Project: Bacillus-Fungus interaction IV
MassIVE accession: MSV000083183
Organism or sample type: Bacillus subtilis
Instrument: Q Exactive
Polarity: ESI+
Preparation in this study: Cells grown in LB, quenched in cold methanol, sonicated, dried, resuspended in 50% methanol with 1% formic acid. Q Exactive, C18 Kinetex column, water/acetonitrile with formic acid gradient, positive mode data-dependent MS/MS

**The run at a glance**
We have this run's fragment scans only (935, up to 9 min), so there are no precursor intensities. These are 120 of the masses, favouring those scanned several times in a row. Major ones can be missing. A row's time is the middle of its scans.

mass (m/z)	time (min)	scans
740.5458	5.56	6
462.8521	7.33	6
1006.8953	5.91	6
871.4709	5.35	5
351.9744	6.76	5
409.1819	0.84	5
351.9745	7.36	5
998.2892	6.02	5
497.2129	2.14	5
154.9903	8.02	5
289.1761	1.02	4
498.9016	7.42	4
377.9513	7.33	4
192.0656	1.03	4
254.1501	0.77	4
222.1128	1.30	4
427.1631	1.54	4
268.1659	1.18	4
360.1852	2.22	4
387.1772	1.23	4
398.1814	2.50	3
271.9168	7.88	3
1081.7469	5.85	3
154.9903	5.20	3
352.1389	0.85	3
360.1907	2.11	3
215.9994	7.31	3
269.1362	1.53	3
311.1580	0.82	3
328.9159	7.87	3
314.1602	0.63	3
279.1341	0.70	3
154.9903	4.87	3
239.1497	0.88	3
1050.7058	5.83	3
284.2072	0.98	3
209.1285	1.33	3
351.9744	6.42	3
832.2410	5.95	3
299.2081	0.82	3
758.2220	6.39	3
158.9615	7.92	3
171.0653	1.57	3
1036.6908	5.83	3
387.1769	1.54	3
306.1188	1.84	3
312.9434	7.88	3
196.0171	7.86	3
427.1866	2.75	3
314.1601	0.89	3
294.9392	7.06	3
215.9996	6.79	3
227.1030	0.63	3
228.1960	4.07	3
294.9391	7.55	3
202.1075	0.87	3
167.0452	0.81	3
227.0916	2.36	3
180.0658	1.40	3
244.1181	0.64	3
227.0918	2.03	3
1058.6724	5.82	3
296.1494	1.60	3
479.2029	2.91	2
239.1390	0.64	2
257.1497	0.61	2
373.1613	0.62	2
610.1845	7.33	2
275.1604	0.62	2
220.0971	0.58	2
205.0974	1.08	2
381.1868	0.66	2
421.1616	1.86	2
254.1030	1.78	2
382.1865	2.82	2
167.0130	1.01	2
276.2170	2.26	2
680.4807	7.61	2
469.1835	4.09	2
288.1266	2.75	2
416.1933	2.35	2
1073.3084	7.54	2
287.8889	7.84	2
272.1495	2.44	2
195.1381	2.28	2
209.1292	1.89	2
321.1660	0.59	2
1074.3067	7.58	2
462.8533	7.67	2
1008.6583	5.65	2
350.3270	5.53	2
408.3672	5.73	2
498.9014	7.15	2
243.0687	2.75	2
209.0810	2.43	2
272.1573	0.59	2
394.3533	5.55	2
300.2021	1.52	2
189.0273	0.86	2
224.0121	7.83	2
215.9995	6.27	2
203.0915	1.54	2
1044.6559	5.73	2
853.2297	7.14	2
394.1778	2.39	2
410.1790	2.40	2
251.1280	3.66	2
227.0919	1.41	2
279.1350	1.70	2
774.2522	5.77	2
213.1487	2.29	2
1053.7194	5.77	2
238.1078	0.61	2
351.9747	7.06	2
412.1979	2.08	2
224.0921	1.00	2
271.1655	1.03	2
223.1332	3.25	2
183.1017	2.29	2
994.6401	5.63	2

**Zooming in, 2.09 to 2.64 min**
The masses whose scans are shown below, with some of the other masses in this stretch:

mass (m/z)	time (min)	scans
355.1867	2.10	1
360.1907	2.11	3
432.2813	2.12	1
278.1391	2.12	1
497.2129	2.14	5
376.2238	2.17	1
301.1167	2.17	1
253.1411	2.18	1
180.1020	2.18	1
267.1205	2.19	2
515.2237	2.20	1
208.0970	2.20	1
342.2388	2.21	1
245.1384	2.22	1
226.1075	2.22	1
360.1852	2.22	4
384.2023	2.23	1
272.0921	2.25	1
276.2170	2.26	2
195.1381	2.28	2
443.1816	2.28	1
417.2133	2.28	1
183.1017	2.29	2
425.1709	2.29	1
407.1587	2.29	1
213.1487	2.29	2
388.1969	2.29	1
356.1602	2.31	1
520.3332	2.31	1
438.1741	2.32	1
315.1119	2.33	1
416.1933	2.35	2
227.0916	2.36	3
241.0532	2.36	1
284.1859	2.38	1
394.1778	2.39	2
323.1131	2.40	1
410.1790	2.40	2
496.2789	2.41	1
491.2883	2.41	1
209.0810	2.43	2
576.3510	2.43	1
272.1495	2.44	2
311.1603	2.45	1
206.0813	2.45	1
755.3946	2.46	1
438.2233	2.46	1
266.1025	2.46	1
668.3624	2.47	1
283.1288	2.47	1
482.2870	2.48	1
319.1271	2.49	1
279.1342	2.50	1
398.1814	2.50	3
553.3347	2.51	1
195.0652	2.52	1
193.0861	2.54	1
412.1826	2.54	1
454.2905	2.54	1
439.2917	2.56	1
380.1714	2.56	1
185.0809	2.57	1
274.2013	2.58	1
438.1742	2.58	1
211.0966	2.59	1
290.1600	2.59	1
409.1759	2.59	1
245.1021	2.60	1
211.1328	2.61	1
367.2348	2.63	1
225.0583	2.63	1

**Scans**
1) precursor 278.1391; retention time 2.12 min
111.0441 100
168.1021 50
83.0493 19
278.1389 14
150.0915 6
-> C15H20NO4+; most likely C15H19NO4 as [M+H]+. No structure assigned.
Peak assignments:
  m/z 278.1389 C15H20NO4+ (precursor)
  m/z 168.1021 C9H14NO2+
  m/z 150.0915 C9H12NO+
  m/z 111.0441 C6H7O2+
  m/z 83.0493 C5H7O+

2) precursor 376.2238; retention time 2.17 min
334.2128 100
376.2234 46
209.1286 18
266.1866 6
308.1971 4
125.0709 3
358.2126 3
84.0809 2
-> C20H30N3O4+; most likely C20H29N3O4 as [M+H]+. No structure assigned.
Peak assignments:
  m/z 376.2234 C20H30N3O4+ (precursor)
  m/z 334.2128 C18H28N3O3+
  m/z 308.1971 C16H26N3O3+
  m/z 266.1866 C14H24N3O2+
  m/z 209.1286 C11H17N2O2+

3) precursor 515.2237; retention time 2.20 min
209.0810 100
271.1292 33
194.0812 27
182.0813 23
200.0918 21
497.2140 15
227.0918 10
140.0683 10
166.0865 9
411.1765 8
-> Tentative composition C23H35N2O11+.
Peak assignments:
  m/z 497.2140 C23H33N2O10+
  m/z 411.1765 C19H27N2O8+
  m/z 271.1292 C12H19N2O5+
  m/z 227.0918 C11H15O5+
  m/z 209.0810 C11H13O4+
  m/z 200.0918 C9H14NO4+
  m/z 194.0812 C10H12NO3+
  m/z 182.0813 C9H12NO3+
  m/z 166.0865 C9H12NO2+

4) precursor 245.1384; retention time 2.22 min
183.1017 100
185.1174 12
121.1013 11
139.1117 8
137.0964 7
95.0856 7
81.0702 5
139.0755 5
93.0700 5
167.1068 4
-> Composition C12H21O5+; not identified further.
Peak assignments:
  m/z 185.1174 C10H17O3+
  m/z 183.1017 C10H15O3+
  m/z 167.1068 C10H15O2+
  m/z 139.1117 C9H15O+
  m/z 139.0755 C8H11O2+
  m/z 137.0964 C9H13O+
  m/z 121.1013 C9H13+
  m/z 95.0856 C7H11+
  m/z 93.0700 C7H9+
  m/z 81.0702 C6H9+

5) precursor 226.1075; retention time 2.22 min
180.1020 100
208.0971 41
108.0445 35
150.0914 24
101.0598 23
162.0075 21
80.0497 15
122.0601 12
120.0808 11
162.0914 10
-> C11H16NO4+; most likely C11H15NO4 as [M+H]+. No structure assigned.
Candidates for C11H15NO4 [M+H]+, with the chance of each:
  5-[2-formyl-5-(hydroxymethyl)pyrrol-1-yl]pentanoic acid, O=Cc1ccc(CO)n1CCCCC(=O)O (in silico) 0.11
  none of these 0.89
Peak assignments:
  m/z 208.0971 C11H14NO3+
  m/z 180.1020 C10H14NO2+
  m/z 162.0914 C10H12NO+
  m/z 150.0914 C9H12NO+
  m/z 122.0601 C7H8NO+
  m/z 120.0808 C8H10N+
  m/z 108.0445 C6H6NO+
  m/z 101.0598 C5H9O2+
  m/z 80.0497 C5H6N+

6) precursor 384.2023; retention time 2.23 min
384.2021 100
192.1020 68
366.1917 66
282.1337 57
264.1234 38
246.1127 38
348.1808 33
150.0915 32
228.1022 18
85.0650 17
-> C19H30NO7+; most likely C19H29NO7 as [M+H]+. No structure assigned.
Peak assignments:
  m/z 384.2021 C19H30NO7+ (precursor)
  m/z 366.1917 C19H28NO6+
  m/z 348.1808 C19H26NO5+
  m/z 282.1337 C14H20NO5+
  m/z 264.1234 C14H18NO4+
  m/z 192.1020 C11H14NO2+
  m/z 150.0915 C9H12NO+
  m/z 85.0650 C5H9O+

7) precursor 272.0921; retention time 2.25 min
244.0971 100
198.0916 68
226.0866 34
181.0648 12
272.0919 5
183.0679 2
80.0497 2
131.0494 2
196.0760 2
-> Composition C15H14NO4+; not identified further. Likely class: Carboxylic acids and derivatives.
Candidates for C15H13NO4 [M+H]+, with the chance of each:
  O=Cc1ccc2n1C(Cc1ccc(O)cc1)C(=O)OC2 0.12
  none of these 0.88
Peak assignments:
  m/z 272.0919 C15H14NO4+ (precursor)
  m/z 244.0971 C14H14NO3+
  m/z 226.0866 C14H12NO2+
  m/z 198.0916 C13H12NO+
  m/z 181.0648 C13H9O+

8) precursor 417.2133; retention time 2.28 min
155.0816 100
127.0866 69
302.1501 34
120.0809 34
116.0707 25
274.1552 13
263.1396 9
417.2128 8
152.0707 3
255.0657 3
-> C21H29N4O5+; most likely C21H28N4O5 as [M+H]+. No structure assigned. Likely class: Polypeptides.
Candidates for C21H28N4O5 [M+H]+, with the chance of each:
  NCC(=O)N1CCCC1C(=O)NC(Cc1ccccc1)C(=O)N1CCCC1C(=O)O (in silico) 0.21
  none of these 0.79
Peak assignments:
  m/z 417.2128 C21H29N4O5+ (precursor)
  m/z 302.1501 C16H20N3O3+
  m/z 274.1552 C15H20N3O2+
  m/z 263.1396 C14H19N2O3+
  m/z 155.0816 C7H11N2O2+
  m/z 127.0866 C6H11N2O+
  m/z 120.0809 C8H10N+
  m/z 116.0707 C5H10NO2+

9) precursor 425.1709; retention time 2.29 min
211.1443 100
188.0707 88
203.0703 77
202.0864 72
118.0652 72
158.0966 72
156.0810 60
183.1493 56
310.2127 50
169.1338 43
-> C23H25N2O6+; most likely C23H24N2O6 as [M+H]+. No structure assigned. Likely class: Carboxylic acids and derivatives.
Peak assignments:
  m/z 211.1443 C11H19N2O2+
  m/z 203.0703 C12H11O3+
  m/z 202.0864 C12H12NO2+
  m/z 188.0707 C11H10NO2+
  m/z 169.1338 C9H17N2O+
  m/z 158.0966 C11H12N+
  m/z 156.0810 C11H10N+
  m/z 118.0652 C8H8N+

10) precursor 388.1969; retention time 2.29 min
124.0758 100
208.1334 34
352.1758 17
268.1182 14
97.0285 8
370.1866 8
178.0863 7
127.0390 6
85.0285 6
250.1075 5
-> Tentative composition C18H30NO8+. Another ion of the same compound would help confirm this.
Peak assignments:
  m/z 370.1866 C18H28NO7+
  m/z 352.1758 C18H26NO6+
  m/z 268.1182 C13H18NO5+
  m/z 208.1334 C12H18NO2+
  m/z 178.0863 C10H12NO2+
  m/z 127.0390 C6H7O3+
  m/z 124.0758 C7H10NO+
  m/z 97.0285 C5H5O2+
  m/z 85.0285 C4H5O2+

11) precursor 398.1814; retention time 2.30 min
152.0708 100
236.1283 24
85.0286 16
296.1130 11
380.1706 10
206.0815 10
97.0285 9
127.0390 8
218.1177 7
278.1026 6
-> Composition C19H28NO8+; not identified further.
Peak assignments:
  m/z 380.1706 C19H26NO7+
  m/z 296.1130 C14H18NO6+
  m/z 278.1026 C14H16NO5+
  m/z 236.1283 C13H18NO3+
  m/z 218.1177 C13H16NO2+
  m/z 206.0815 C11H12NO3+
  m/z 152.0708 C8H10NO2+
  m/z 127.0390 C6H7O3+
  m/z 97.0285 C5H5O2+
  m/z 85.0286 C4H5O2+

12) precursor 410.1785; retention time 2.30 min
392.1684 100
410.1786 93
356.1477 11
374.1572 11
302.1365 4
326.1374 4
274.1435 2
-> C18H29NNaO8+ fits the precursor's mass; [M+Na]+ of C18H29NO8. Structure not assigned.
Peak assignments:
  m/z 410.1786 C18H29NNaO8+ (precursor)
  m/z 392.1684 C18H27NNaO7+

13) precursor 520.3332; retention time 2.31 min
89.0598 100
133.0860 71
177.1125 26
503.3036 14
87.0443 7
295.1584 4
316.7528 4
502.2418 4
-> Neutral formula C22H46O12 ([M+NH4]+); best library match undecaethylene glycol, SMILES OCCOCCOCCOCCOCCOCCOCCOCCOCCOCCOCCO. Class: Organic oxygen compounds / Organooxygen compounds.
Peak assignments:
  m/z 177.1125 C8H17O4+ from *CCOCCOCCOCCO
  m/z 133.0860 C6H13O3+ from *CCOCCOCCO
  m/z 89.0598 C4H9O2+ from *CCOCCO
  m/z 87.0443 C4H7O2+

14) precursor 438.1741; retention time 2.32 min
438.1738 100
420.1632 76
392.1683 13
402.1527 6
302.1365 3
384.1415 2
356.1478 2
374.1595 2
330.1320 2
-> C19H29NNaO9+; most likely C19H29NO9 as [M+Na]+. No structure assigned.
Peak assignments:
  m/z 438.1738 C19H29NNaO9+ (precursor)
  m/z 420.1632 C19H27NNaO8+
  m/z 392.1683 C18H27NNaO7+

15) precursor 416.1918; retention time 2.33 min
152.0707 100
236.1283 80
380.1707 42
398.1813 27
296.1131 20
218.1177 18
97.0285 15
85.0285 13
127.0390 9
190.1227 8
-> Elutes with scan 14, and the two masses fit one molecule, C19H29NO9, as [M+Na]+ there and [M+H]+ here. That would make the ion C19H30NO9+.
Peak assignments:
  m/z 398.1813 C19H28NO8+
  m/z 380.1707 C19H26NO7+
  m/z 296.1131 C14H18NO6+
  m/z 236.1283 C13H18NO3+
  m/z 218.1177 C13H16NO2+
  m/z 190.1227 C12H16NO+
  m/z 152.0707 C8H10NO2+
  m/z 127.0390 C6H7O3+
  m/z 97.0285 C5H5O2+
  m/z 85.0285 C4H5O2+

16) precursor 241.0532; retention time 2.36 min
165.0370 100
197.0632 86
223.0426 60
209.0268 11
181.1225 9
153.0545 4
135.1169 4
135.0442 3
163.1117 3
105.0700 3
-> Tentative composition C11H13O4S+.
Peak assignments:
  m/z 223.0426 C11H11O3S+
  m/z 209.0268 C10H9O3S+
  m/z 197.0632 C10H13O2S+
  m/z 165.0370 C9H9OS+
  m/z 153.0545 C8H9O3+

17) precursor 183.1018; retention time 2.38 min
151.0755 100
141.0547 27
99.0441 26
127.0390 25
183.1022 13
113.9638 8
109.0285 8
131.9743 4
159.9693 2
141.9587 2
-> C10H15O3+; most likely C10H14O3 as [M+H]+. No structure assigned.
Candidates for C10H14O3 [M+H]+, with the chance of each:
  methyl 2-methyl-5-propan-2-ylfuran-3-carboxylate, COC(=O)c1cc(C(C)C)oc1C 0.11
  methyl 5,5-dimethyl-3-oxocyclohexene-1-carboxylate, COC(=O)C1=CC(=O)CC(C)(C)C1 0.07
  none of these 0.82
Peak assignments:
  m/z 183.1022 C10H15O3+ (precursor)
  m/z 151.0755 C9H11O2+
  m/z 141.0547 C7H9O3+
  m/z 127.0390 C6H7O3+
  m/z 109.0285 C6H5O2+
  m/z 99.0441 C5H7O2+

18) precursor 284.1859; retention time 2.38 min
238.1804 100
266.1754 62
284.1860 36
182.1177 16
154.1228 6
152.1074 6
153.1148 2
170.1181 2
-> Composition C15H26NO4+; not identified further.
Peak assignments:
  m/z 284.1860 C15H26NO4+ (precursor)
  m/z 266.1754 C15H24NO3+
  m/z 238.1804 C14H24NO2+
  m/z 182.1177 C10H16NO2+
  m/z 154.1228 C9H16NO+
  m/z 152.1074 C9H14NO+

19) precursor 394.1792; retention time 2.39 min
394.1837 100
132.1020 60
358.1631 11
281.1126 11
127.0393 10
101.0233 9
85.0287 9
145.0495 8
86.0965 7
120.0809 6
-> Fragments with one fitting formula: 132.1020 C6H14NO2+, 127.0393 C6H7O3+, 120.0809 C8H10N+, 101.0233 C4H5O3+, 86.0965 C5H12N+, 85.0287 C4H5O2+.

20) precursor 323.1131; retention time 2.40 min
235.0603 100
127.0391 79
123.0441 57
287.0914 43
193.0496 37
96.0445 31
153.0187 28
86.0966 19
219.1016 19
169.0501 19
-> Losses from the precursor: 2 H2O to 287.0914. Fragments with one fitting formula: 127.0391 C6H7O3+, 123.0441 C7H7O2+, 96.0445 C5H6NO+, 86.0966 C5H12N+. Often a marker: 86.0966 (leucine or isoleucine immonium); isomers are possible.

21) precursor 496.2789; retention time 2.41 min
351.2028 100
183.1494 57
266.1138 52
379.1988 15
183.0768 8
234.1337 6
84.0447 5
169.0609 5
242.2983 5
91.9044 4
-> C23H38N5O7+; most likely C23H37N5O7 as [M+H]+. No structure assigned. Likely class: Polypeptides.
Candidates for C23H37N5O7 [M+H]+, with the chance of each:
  CCC(C)C(NC(=O)C1CCCN1C(=O)CNC(=O)C1CCC(=O)N1)C(=O)NC(C(=O)O)C(C)C (in silico) 0.15
  CC(C)CC(NC(=O)C1CCCN1C(=O)CNC(=O)C1CCC(=O)N1)C(=O)NC(C(=O)O)C(C)C (in silico) 0.04
  none of these 0.81
Peak assignments:
  m/z 379.1988 C18H27N4O5+
  m/z 351.2028 C17H27N4O4+
  m/z 266.1138 C12H16N3O4+
  m/z 234.1337 C10H20NO5+
  m/z 183.1494 C10H19N2O+
  m/z 183.0768 C8H11N2O3+
  m/z 169.0609 C7H9N2O3+
  m/z 84.0447 C4H6NO+

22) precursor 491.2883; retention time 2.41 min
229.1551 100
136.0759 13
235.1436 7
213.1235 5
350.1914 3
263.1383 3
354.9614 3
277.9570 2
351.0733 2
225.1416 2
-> Composition C25H39N4O6+; not identified further. Likely class: Carboxylic acids and derivatives.
Peak assignments:
  m/z 235.1436 C13H19N2O2+
  m/z 229.1551 C11H21N2O3+
  m/z 213.1235 C10H17N2O3+
  m/z 136.0759 C8H10NO+

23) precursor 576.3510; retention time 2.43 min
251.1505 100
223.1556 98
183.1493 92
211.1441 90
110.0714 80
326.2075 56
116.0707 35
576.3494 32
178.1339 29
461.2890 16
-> C28H46N7O6+; most likely C28H45N7O6 as [M+H]+. No structure assigned. Likely class: Polypeptides.
Peak assignments:
  m/z 576.3494 C28H46N7O6+ (precursor)
  m/z 326.2075 C16H28N3O4+
  m/z 251.1505 C12H19N4O2+
  m/z 223.1556 C11H19N4O+
  m/z 211.1441 C11H19N2O2+
  m/z 183.1493 C10H19N2O+
  m/z 178.1339 C10H16N3+
  m/z 116.0707 C5H10NO2+
  m/z 110.0714 C5H8N3+

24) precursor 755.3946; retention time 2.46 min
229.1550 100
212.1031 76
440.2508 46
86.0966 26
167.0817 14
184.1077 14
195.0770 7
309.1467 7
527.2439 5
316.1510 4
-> C33H55N8O12+; most likely C33H54N8O12 as [M+H]+. No structure assigned.
Peak assignments:
  m/z 309.1467 C16H17N6O+
  m/z 229.1550 C11H21N2O3+
  m/z 212.1031 C9H14N3O3+
  m/z 195.0770 C9H11N2O3+
  m/z 184.1077 C8H14N3O2+
  m/z 167.0817 C8H11N2O2+
  m/z 86.0966 C5H12N+

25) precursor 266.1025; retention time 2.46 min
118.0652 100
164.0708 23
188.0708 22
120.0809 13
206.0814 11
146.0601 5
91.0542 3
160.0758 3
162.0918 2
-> C13H16NO5+; most likely C13H15NO5 as [M+H]+. No structure assigned. Likely class: Carboxylic acids and derivatives.
Candidates for C13H15NO5 [M+H]+, with the chance of each:
  CC(=O)NC(C(=O)O)C(OC(C)=O)c1ccccc1 (in silico) 0.11
  none of these 0.89
Peak assignments:
  m/z 206.0814 C11H12NO3+
  m/z 188.0708 C11H10NO2+
  m/z 164.0708 C9H10NO2+
  m/z 146.0601 C9H8NO+
  m/z 120.0809 C8H10N+
  m/z 118.0652 C8H8N+

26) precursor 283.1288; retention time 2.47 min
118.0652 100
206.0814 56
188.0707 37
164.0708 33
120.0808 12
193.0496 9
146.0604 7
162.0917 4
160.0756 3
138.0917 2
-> Appears at about the same time as scan 25, and the two masses fit one molecule, C13H15NO5, as [M+H]+ there and [M+NH4]+ here. The ion is then C13H19N2O5+.
Candidates for C13H15NO5 [M+NH4]+, with the chance of each:
  CC(=O)NC(C(=O)O)C(OC(C)=O)c1ccccc1 (in silico) 0.17
  none of these 0.83
Peak assignments:
  m/z 206.0814 C11H12NO3+
  m/z 193.0496 C10H9O4+
  m/z 188.0707 C11H10NO2+
  m/z 164.0708 C9H10NO2+
  m/z 146.0604 C9H8NO+
  m/z 120.0808 C8H10N+
  m/z 118.0652 C8H8N+

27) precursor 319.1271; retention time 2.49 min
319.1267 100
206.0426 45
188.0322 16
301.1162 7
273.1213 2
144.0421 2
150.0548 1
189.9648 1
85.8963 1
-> C14H20N2NaO5+; most likely C14H20N2O5 as [M+Na]+. No structure assigned. Likely class: Carboxylic acids and derivatives.
Candidates for C14H20N2O5 [M+Na]+, with the chance of each:
  CCC(C)C(NC(=O)CCCN1C(=O)C=CC1=O)C(=O)O (in silico) 0.06
  CC(C)CC(NC(=O)CCCN1C(=O)C=CC1=O)C(=O)O (in silico) 0.05
  none of these 0.89
Peak assignments:
  m/z 319.1267 C14H20N2NaO5+ (precursor)
  m/z 301.1162 C14H18N2NaO4+
  m/z 273.1213 C13H18N2NaO3+
  m/z 206.0426 C8H9NNaO4+
  m/z 188.0322 C8H7NNaO3+
  m/z 144.0421 C7H7NNaO+

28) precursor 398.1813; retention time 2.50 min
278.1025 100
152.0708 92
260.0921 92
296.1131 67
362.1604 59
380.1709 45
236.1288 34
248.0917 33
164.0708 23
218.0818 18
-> Tentative composition C19H28NO8+.
Peak assignments:
  m/z 380.1709 C19H26NO7+
  m/z 362.1604 C19H24NO6+
  m/z 296.1131 C14H18NO6+
  m/z 278.1025 C14H16NO5+
  m/z 248.0917 C13H14NO4+
  m/z 236.1288 C13H18NO3+
  m/z 218.0818 C12H12NO3+
  m/z 164.0708 C9H10NO2+
  m/z 152.0708 C8H10NO2+

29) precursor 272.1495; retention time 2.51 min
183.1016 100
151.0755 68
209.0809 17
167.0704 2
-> Composition C13H22NO5+; not identified further.
Peak assignments:
  m/z 209.0809 C11H13O4+
  m/z 183.1016 C10H15O3+
  m/z 151.0755 C9H11O2+

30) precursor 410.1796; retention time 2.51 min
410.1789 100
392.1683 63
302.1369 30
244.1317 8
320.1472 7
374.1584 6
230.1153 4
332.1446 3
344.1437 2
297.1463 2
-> Tentative composition C23H25N2O5+. The selected precursor is its M+1 isotope peak.

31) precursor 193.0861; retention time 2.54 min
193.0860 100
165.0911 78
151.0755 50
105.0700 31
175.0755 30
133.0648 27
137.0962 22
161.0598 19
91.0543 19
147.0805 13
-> Composition C11H13O3+; not identified further.
Peak assignments:
  m/z 193.0860 C11H13O3+ (precursor)
  m/z 175.0755 C11H11O2+
  m/z 165.0911 C10H13O2+
  m/z 161.0598 C10H9O2+
  m/z 151.0755 C9H11O2+
  m/z 147.0805 C10H11O+
  m/z 137.0962 C9H13O+
  m/z 133.0648 C9H9O+
  m/z 105.0700 C8H9+
  m/z 91.0543 C7H7+

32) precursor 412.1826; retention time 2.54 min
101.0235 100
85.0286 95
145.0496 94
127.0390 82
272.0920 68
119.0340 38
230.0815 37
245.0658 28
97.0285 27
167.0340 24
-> C16H30NO11+; most likely C16H26O11 as [M+NH4]+. No structure assigned.
Peak assignments:
  m/z 167.0340 C8H7O4+
  m/z 145.0496 C6H9O4+
  m/z 127.0390 C6H7O3+
  m/z 119.0340 C4H7O4+
  m/z 101.0235 C4H5O3+
  m/z 97.0285 C5H5O2+
  m/z 85.0286 C4H5O2+

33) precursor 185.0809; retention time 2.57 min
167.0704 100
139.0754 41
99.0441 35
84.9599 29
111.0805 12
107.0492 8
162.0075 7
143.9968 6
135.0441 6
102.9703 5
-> Composition C9H13O4+; not identified further.
Peak assignments:
  m/z 167.0704 C9H11O3+
  m/z 139.0754 C8H11O2+
  m/z 135.0441 C8H7O2+
  m/z 111.0805 C7H11O+
  m/z 107.0492 C7H7O+
  m/z 99.0441 C5H7O2+

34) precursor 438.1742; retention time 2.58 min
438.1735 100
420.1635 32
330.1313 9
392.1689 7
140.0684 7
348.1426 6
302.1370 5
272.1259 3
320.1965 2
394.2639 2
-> C19H29NNaO9+ fits the precursor's mass; [M+Na]+ of C19H29NO9. Structure not assigned.
Peak assignments:
  m/z 438.1735 C19H29NNaO9+ (precursor)
  m/z 420.1635 C19H27NNaO8+
  m/z 392.1689 C18H27NNaO7+
  m/z 348.1426 C16H23NNaO6+
  m/z 330.1313 C16H21NNaO5+
  m/z 302.1370 C15H21NNaO4+
  m/z 272.1259 C14H19NNaO3+
  m/z 140.0684 C5H11NNaO2+

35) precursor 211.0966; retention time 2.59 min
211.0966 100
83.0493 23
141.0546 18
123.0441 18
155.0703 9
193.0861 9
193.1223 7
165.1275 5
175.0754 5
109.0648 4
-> Composition C11H15O4+; not identified further.
Peak assignments:
  m/z 211.0966 C11H15O4+ (precursor)
  m/z 193.0861 C11H13O3+
  m/z 175.0754 C11H11O2+
  m/z 155.0703 C8H11O3+
  m/z 141.0546 C7H9O3+
  m/z 123.0441 C7H7O2+
  m/z 109.0648 C7H9O+
  m/z 83.0493 C5H7O+

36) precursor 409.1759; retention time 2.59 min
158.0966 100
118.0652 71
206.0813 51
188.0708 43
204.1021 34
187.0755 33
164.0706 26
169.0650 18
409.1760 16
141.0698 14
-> Composition C23H25N2O5+; not identified further. Likely class: Carboxylic acids and derivatives.
Peak assignments:
  m/z 409.1760 C23H25N2O5+ (precursor)
  m/z 206.0813 C11H12NO3+
  m/z 204.1021 C12H14NO2+
  m/z 188.0708 C11H10NO2+
  m/z 187.0755 C12H11O2+
  m/z 169.0650 C12H9O+
  m/z 164.0706 C9H10NO2+
  m/z 158.0966 C11H12N+
  m/z 141.0698 C11H9+
  m/z 118.0652 C8H8N+

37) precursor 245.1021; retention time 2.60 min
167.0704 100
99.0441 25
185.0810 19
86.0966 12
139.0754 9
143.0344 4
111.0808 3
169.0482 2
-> Best formula C11H16O6 as [M+H]+; not identified further.
Peak assignments:
  m/z 185.0810 C9H13O4+
  m/z 167.0704 C9H11O3+
  m/z 139.0754 C8H11O2+
  m/z 99.0441 C5H7O2+

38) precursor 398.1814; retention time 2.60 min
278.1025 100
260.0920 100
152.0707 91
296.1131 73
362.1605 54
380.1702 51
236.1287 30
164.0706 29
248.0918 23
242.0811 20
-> C19H28NO8+; most likely C19H27NO8 as [M+H]+. No structure assigned.
Peak assignments:
  m/z 380.1702 C19H26NO7+
  m/z 362.1605 C19H24NO6+
  m/z 296.1131 C14H18NO6+
  m/z 278.1025 C14H16NO5+
  m/z 248.0918 C13H14NO4+
  m/z 236.1287 C13H18NO3+
  m/z 164.0706 C9H10NO2+
  m/z 152.0707 C8H10NO2+

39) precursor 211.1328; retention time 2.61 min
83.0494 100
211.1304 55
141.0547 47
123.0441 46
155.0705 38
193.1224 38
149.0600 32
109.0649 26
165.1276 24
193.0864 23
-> Composition C12H19O3+; not identified further.
Peak assignments:
  m/z 193.1224 C12H17O2+
  m/z 165.1276 C11H17O+
  m/z 155.0705 C8H11O3+
  m/z 149.0600 C9H9O2+
  m/z 141.0547 C7H9O3+
  m/z 123.0441 C7H7O2+
  m/z 109.0649 C7H9O+
  m/z 83.0494 C5H7O+

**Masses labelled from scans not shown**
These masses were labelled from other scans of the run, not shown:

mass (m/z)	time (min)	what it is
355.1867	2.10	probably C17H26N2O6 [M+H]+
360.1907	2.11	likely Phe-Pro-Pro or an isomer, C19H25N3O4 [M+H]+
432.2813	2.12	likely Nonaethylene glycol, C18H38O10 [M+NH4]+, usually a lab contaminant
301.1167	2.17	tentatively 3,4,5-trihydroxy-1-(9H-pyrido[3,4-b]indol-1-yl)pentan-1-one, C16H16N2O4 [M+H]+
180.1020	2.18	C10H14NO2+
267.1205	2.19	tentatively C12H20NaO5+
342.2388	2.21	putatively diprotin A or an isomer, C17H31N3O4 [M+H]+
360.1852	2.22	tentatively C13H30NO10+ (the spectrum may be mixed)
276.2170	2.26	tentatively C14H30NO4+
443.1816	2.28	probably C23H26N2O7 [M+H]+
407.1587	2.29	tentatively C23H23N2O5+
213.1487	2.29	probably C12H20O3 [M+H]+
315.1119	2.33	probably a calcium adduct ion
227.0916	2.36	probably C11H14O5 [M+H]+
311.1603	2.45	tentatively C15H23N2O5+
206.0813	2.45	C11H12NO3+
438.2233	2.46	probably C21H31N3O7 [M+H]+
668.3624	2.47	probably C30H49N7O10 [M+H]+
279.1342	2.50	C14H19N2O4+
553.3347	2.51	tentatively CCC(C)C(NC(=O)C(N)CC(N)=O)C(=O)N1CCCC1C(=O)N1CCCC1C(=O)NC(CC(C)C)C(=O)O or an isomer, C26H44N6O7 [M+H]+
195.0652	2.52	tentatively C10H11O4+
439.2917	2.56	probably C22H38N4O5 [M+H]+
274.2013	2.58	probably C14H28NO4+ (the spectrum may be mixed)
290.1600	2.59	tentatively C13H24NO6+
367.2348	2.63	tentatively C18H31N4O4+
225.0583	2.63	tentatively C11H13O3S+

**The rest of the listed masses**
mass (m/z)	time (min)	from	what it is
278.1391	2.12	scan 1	probably C15H19NO4 [M+H]+
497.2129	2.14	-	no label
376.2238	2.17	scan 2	probably C20H29N3O4 [M+H]+
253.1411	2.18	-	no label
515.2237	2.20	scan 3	tentatively C23H35N2O11+
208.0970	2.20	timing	probably [M+H-H2O]+ of the molecule that gives 226.1075 (C11H15NO4)
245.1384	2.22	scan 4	C12H21O5+
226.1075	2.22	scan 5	probably C11H15NO4 [M+H]+
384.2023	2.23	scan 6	probably C19H29NO7 [M+H]+
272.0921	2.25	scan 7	C15H14NO4+
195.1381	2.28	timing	probably [M+H-H2O]+ of the molecule that gives 213.1487 (C12H20O3)
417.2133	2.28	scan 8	probably C21H28N4O5 [M+H]+
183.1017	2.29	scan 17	probably C10H14O3 [M+H]+
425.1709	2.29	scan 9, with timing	probably [M+H-H2O]+ of the molecule that gives 443.1816 (C23H26N2O7)
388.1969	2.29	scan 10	tentatively C18H30NO8+
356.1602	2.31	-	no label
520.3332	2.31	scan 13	putatively undecaethylene glycol, C22H46O12 [M+NH4]+, usually a lab contaminant
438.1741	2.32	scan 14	probably C19H29NO9 [M+Na]+
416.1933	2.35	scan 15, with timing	probably [M+H]+ of the molecule that gives 438.1741 (C19H29NO9)
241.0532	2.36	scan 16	tentatively C11H13O4S+
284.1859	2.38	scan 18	C15H26NO4+
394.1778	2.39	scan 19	no label
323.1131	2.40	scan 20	no label
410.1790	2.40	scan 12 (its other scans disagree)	probably C18H29NO8 [M+Na]+
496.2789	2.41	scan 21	probably C23H37N5O7 [M+H]+
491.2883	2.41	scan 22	C25H39N4O6+
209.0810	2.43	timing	probably [M+H-H2O]+ of the molecule that gives 227.0916 (C11H14O5)
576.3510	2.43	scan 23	probably C28H45N7O6 [M+H]+
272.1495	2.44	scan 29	C13H22NO5+
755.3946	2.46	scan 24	probably C33H54N8O12 [M+H]+
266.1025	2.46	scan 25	probably C13H15NO5 [M+H]+
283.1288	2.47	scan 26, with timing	probably [M+NH4]+ of the molecule that gives 266.1025 (C13H15NO5)
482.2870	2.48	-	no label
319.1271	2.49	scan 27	probably C14H20N2O5 [M+Na]+
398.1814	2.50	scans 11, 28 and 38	probably C19H27NO8 [M+H]+
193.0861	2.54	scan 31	C11H13O3+
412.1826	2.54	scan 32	probably C16H26O11 [M+NH4]+
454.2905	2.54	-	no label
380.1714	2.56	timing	probably [M+H-H2O]+ of the molecule that gives 398.1814 (C19H27NO8)
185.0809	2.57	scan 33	C9H13O4+
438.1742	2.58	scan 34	probably C19H29NO9 [M+Na]+
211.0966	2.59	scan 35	C11H15O4+
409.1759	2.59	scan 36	C23H25N2O5+
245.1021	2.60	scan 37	probably C11H16O6 [M+H]+
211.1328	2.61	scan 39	C12H19O3+

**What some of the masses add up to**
- At 2.22 min, 2 masses probably come from one molecule, C11H15NO4: 226.1075 [M+H]+ and 208.0970 [M+H-H2O]+.
- At 2.28 min, 2 masses probably come from one molecule, C23H26N2O7: 443.1816 [M+H]+ and 425.1709 [M+H-H2O]+.
- At 2.29 min, 2 masses probably come from one molecule, C12H20O3: 213.1487 [M+H]+ and 195.1381 [M+H-H2O]+.
- At 2.32 min, 2 masses probably come from one molecule, C19H29NO9: 438.1741 [M+Na]+ and 416.1933 [M+H]+.
- At 2.36 min, 2 masses probably come from one molecule, C11H14O5: 227.0916 [M+H]+ and 209.0810 [M+H-H2O]+.
- At 2.46 min, 2 masses probably come from one molecule, C13H15NO5: 266.1025 [M+H]+ and 283.1288 [M+NH4]+.
- At 2.50 min, 2 masses probably come from one molecule, C19H27NO8: 398.1814 [M+H]+ and 380.1714 [M+H-H2O]+.